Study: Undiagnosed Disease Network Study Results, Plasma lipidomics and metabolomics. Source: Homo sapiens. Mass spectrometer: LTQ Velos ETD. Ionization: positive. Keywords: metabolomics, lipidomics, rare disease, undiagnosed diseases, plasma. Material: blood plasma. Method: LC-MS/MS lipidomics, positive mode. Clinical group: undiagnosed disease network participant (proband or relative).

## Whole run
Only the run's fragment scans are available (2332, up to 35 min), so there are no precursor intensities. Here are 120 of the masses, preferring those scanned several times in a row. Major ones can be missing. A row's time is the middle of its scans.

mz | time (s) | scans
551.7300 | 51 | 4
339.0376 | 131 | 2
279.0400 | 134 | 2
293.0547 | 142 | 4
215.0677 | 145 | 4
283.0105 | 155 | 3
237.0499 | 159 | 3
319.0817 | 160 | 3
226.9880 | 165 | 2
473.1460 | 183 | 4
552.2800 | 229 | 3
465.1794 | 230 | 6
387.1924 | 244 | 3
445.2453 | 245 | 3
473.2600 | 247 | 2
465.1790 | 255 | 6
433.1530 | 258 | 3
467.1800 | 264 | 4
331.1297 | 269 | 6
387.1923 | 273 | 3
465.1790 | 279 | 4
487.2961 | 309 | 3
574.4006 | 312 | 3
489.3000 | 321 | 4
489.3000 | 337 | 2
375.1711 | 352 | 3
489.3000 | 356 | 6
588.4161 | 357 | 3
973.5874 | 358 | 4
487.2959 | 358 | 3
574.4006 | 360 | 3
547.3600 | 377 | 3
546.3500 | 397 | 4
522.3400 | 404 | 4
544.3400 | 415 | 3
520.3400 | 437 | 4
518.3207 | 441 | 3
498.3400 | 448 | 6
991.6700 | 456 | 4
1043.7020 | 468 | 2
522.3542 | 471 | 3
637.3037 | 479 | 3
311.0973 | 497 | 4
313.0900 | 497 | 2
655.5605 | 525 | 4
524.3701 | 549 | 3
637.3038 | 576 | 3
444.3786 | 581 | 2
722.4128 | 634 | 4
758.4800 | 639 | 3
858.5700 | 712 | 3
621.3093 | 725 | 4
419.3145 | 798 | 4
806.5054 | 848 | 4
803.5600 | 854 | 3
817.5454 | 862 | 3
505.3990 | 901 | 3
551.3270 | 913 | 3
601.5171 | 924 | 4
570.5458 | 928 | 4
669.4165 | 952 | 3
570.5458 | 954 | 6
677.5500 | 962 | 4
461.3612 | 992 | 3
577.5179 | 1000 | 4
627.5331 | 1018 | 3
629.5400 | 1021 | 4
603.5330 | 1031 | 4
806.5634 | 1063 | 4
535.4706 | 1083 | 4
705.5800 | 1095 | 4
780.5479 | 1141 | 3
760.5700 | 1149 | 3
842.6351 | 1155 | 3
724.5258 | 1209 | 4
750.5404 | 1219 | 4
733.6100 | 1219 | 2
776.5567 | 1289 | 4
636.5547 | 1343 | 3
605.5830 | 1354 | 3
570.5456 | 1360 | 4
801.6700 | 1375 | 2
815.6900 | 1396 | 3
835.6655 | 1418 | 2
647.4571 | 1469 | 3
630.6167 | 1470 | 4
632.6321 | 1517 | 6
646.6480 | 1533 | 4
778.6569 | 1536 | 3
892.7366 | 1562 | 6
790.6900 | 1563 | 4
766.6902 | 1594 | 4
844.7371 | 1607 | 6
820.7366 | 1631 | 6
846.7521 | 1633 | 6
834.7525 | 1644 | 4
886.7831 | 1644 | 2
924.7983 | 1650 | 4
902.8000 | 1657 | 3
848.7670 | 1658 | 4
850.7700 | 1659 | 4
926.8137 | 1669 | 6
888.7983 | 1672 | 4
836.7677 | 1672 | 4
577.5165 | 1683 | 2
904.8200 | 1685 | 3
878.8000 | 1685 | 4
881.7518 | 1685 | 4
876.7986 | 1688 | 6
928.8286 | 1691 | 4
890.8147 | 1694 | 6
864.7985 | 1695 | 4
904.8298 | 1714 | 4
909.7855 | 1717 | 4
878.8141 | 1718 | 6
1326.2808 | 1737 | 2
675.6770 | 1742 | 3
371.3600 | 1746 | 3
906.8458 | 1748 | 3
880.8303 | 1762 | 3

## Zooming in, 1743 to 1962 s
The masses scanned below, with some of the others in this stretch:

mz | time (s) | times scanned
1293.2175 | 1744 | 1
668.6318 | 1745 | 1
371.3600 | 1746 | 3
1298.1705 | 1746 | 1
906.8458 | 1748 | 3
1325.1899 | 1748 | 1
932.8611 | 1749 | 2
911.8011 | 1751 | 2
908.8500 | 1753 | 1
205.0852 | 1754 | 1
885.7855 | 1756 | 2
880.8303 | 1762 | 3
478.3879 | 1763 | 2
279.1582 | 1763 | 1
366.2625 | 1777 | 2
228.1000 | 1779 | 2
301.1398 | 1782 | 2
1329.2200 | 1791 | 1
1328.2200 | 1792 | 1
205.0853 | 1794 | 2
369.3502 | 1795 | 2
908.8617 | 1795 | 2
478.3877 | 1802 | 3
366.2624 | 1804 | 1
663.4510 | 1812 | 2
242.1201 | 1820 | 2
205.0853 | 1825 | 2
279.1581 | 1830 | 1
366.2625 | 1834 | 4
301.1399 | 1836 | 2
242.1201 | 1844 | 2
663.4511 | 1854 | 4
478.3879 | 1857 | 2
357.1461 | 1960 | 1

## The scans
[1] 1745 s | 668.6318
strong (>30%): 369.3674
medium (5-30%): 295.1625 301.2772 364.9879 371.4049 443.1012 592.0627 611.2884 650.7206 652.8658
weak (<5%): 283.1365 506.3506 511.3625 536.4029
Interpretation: Composition C45H82NO2+; not identified further. This scan alone may not settle the call. Much of the strong signal is not assigned to this ion.

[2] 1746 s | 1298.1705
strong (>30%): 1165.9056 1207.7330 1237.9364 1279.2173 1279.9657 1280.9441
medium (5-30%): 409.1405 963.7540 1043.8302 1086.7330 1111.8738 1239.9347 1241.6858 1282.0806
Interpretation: Ion formula probably C90H153O4+. This ion alone may not settle the call.

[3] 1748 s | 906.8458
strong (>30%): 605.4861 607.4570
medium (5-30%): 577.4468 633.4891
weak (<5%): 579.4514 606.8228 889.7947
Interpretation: Ion formula probably C57H112NO6+. Much of the strong signal is not assigned to this ion.

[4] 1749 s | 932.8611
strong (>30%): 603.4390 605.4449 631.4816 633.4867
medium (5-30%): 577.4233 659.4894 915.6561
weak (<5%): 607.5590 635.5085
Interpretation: Ion formula probably C59H114NO6+. Much of the strong signal is not assigned to this ion.

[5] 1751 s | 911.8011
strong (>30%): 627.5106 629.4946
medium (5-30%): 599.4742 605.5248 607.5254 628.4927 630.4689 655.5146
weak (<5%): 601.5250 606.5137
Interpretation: Composition C57H108NaO6+; not identified further. This scan alone may not settle the call. Much of the strong signal is not assigned to this ion.

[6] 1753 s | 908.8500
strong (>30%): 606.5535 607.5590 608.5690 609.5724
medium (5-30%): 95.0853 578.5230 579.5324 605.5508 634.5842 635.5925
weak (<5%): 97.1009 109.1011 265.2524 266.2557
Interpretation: Ion formula probably C57H112NO6+. What was isolated is the M+2 isotope of that ion.

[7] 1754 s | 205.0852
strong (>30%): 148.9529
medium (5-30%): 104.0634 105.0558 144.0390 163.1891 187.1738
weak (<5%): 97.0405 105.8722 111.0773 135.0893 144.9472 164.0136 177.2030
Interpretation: Ion formula probably C12H13O3+. This scan alone may not settle the call. Much of the strong signal is not assigned to this ion.

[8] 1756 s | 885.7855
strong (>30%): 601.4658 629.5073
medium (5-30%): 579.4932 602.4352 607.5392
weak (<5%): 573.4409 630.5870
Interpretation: Composition C55H106NaO6+; not identified further. This scan alone may not settle the call.

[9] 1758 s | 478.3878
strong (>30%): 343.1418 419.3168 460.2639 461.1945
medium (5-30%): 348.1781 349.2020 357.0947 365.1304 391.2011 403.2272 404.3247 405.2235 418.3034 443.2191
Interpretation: Ion formula probably C29H52NO4+. Much of the strong signal is not assigned to this ion.

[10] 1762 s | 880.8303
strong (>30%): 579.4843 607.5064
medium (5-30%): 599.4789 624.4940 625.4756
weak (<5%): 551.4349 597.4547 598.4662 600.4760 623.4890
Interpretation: Ion formula probably C55H110NO6+. Much of the strong signal is not assigned to this ion.

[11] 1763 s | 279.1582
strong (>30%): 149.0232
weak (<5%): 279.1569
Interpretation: Likely formula C16H22O4 ([M+H]+, ion C16H23O4+). (p = 0.78). Class: Benzene and substituted derivatives.
Ranked candidates for C16H22O4 [M+H]+:
- 0.27 Dibutyl phthalate, CCCCOC(=O)c1ccccc1C(=O)OCCCC
- 0.07 Diisobutyl phthalate, CC(C)COC(=O)c1ccccc1C(=O)OCC(C)C
- 0.07 Octyl hydrogen phthalate, CCCCCCCCOC(=O)c1ccccc1C(=O)O
- 0.59 none of these
Peak formulas, by exact mass:
- 149.0232 = C8H5O3+
- 279.1569 = C16H23O4+ (precursor)

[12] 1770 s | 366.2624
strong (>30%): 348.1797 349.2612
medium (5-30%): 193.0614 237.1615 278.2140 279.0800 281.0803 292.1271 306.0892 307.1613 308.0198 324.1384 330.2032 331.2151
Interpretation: Ion formula probably C21H36NO4+. Much of the strong signal is not assigned to this ion.

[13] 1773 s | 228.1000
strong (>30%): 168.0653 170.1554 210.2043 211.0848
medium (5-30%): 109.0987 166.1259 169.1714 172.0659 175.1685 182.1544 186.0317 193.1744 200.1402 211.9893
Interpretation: No confident match or formula.

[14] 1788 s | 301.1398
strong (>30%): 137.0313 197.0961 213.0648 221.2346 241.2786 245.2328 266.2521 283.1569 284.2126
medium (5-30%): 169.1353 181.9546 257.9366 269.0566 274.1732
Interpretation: Ion formula probably C16H22NaO4+. This scan alone may not settle the call.

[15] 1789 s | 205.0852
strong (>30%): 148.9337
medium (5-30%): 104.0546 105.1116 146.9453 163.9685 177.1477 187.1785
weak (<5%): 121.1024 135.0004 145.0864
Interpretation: Composition C12H13O3+; not identified further. This scan alone may not settle the call. Much of the strong signal is not assigned to this ion.

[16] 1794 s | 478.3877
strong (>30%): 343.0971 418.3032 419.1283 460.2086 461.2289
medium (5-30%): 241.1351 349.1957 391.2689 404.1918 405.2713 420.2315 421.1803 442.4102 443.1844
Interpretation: Ion formula probably C29H52NO4+. Much of the strong signal is not assigned to this ion.

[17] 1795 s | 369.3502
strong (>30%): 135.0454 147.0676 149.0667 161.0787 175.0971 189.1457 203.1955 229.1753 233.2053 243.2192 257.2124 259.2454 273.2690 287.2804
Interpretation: Ion formula probably C27H45+. This scan alone may not settle the call. Much of the strong signal is not assigned to this ion.

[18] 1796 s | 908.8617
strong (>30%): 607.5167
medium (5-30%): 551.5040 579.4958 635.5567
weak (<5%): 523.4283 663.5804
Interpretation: Composition C57H114NO6+; not identified further. Much of the strong signal is not assigned to this ion.

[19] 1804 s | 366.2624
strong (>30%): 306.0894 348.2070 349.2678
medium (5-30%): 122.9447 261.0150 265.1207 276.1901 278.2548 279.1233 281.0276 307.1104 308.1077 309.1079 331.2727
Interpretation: Ion formula probably C21H36NO4+. Much of the strong signal is not assigned to this ion.

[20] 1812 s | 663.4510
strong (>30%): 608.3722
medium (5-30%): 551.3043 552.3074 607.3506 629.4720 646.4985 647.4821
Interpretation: Composition C42H64O4P+; not identified further. This scan alone may not settle the call. Much of the strong signal is not assigned to this ion.

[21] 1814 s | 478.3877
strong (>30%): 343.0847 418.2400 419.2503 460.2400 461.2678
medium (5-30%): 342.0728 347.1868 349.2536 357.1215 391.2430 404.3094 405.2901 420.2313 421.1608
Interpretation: Ion formula probably C29H52NO4+. Much of the strong signal is not assigned to this ion.

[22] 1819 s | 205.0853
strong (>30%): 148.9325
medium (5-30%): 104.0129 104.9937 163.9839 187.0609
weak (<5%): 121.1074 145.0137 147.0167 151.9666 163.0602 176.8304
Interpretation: Ion formula probably C12H13O3+. This scan alone may not settle the call. Much of the strong signal is not assigned to this ion.

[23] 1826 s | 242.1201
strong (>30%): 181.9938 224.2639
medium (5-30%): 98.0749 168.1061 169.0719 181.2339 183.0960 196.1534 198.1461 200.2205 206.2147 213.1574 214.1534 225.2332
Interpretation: Ion formula probably C12H20NO2S+. This scan alone may not settle the call. Much of the strong signal is not assigned to this ion.

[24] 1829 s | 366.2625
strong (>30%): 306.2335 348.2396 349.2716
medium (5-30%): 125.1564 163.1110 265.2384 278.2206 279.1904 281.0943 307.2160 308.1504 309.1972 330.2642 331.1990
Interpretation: Ion formula probably C21H36NO4+. Much of the strong signal is not assigned to this ion.

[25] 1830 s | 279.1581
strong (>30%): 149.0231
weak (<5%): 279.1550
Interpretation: Likely formula C16H22O4 ([M+H]+, ion C16H23O4+). (p = 0.77). Class: Benzene and substituted derivatives.
Ranked candidates for C16H22O4 [M+H]+:
- 0.26 Octyl hydrogen phthalate, CCCCCCCCOC(=O)c1ccccc1C(=O)O
- 0.08 Dibutyl phthalate, CCCCOC(=O)c1ccccc1C(=O)OCCCC
- 0.07 Diisobutyl phthalate, CC(C)COC(=O)c1ccccc1C(=O)OCC(C)C
- 0.59 none of these
Peak formulas, by exact mass:
- 149.0231 = C8H5O3+

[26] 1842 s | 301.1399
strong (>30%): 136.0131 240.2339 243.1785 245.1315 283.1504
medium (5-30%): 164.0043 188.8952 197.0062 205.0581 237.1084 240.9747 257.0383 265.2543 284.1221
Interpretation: Ion formula probably C16H22NaO4+. This scan alone may not settle the call.

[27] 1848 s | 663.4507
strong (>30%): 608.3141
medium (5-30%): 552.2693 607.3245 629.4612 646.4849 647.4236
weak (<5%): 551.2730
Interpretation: Composition C42H64O4P+; not identified further. This scan alone may not settle the call. Much of the strong signal is not assigned to this ion.

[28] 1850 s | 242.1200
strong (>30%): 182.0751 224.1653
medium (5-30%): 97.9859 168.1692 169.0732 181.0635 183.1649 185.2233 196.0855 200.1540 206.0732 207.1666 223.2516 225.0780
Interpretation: Ion formula probably C12H20NO2S+. Much of the strong signal is not assigned to this ion.

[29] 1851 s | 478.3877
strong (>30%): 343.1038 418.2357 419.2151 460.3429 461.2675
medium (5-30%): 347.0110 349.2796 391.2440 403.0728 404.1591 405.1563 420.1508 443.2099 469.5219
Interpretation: Ion formula probably C29H52NO4+. Much of the strong signal is not assigned to this ion.

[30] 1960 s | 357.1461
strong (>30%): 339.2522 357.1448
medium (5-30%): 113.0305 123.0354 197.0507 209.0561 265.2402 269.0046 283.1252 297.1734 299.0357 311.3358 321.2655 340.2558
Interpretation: No confident match or formula.

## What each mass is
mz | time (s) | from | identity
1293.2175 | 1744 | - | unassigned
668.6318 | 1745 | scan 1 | probably C45H82NO2+ (the spectrum may be mixed)
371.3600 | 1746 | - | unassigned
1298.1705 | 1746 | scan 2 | tentatively C90H153O4+
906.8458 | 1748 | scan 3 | tentatively C57H112NO6+ (the spectrum may be mixed)
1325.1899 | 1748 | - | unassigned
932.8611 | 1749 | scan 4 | tentatively C59H114NO6+ (the spectrum may be mixed)
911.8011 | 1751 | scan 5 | probably C57H108NaO6+ (the spectrum may be mixed)
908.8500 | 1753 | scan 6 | perhaps an isotope peak of C57H112NO6+
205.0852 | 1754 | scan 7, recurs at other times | tentatively C12H13O3+ (the spectrum may be mixed) (perhaps background, or a peak's tail)
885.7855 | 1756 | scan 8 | probably C55H106NaO6+
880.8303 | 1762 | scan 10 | tentatively C55H110NO6+ (the spectrum may be mixed)
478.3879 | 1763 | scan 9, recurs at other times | tentatively C29H52NO4+ (the spectrum may be mixed) (perhaps background, or a peak's tail)
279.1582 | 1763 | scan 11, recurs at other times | probably C16H22O4 [M+H]+ (perhaps background, or a peak's tail)
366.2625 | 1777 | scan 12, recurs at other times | tentatively C21H36NO4+ (the spectrum may be mixed) (perhaps background, or a peak's tail)
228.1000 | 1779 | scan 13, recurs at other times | unassigned (perhaps background, or a peak's tail)
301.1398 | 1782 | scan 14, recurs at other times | tentatively C16H22NaO4+ (perhaps background, or a peak's tail)
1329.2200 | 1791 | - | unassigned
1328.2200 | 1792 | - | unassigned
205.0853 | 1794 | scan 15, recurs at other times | probably C12H13O3+ (the spectrum may be mixed) (perhaps background, or a peak's tail)
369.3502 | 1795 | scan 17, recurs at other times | tentatively C27H45+ (the spectrum may be mixed) (perhaps background, or a peak's tail)
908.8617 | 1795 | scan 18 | probably C57H114NO6+ (the spectrum may be mixed)
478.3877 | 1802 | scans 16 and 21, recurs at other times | tentatively C29H52NO4+ (the spectrum may be mixed) (perhaps background, or a peak's tail)
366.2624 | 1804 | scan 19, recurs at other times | tentatively C21H36NO4+ (the spectrum may be mixed) (perhaps background, or a peak's tail)
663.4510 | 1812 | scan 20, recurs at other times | probably C42H64O4P+ (the spectrum may be mixed) (perhaps background, or a peak's tail)
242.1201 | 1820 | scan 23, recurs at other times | tentatively C12H20NO2S+ (the spectrum may be mixed) (perhaps background, or a peak's tail)
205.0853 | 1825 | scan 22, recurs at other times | tentatively C12H13O3+ (the spectrum may be mixed) (perhaps background, or a peak's tail)
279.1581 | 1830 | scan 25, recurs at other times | probably C16H22O4 [M+H]+ (perhaps background, or a peak's tail)
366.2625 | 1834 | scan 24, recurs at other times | tentatively C21H36NO4+ (the spectrum may be mixed) (perhaps background, or a peak's tail)
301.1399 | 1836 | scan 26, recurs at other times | tentatively C16H22NaO4+ (perhaps background, or a peak's tail)
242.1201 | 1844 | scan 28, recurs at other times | tentatively C12H20NO2S+ (the spectrum may be mixed) (perhaps background, or a peak's tail)
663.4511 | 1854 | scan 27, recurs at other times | probably C42H64O4P+ (the spectrum may be mixed) (perhaps background, or a peak's tail)
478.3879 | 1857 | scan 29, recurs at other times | tentatively C29H52NO4+ (the spectrum may be mixed) (perhaps background, or a peak's tail)
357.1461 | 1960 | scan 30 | unassigned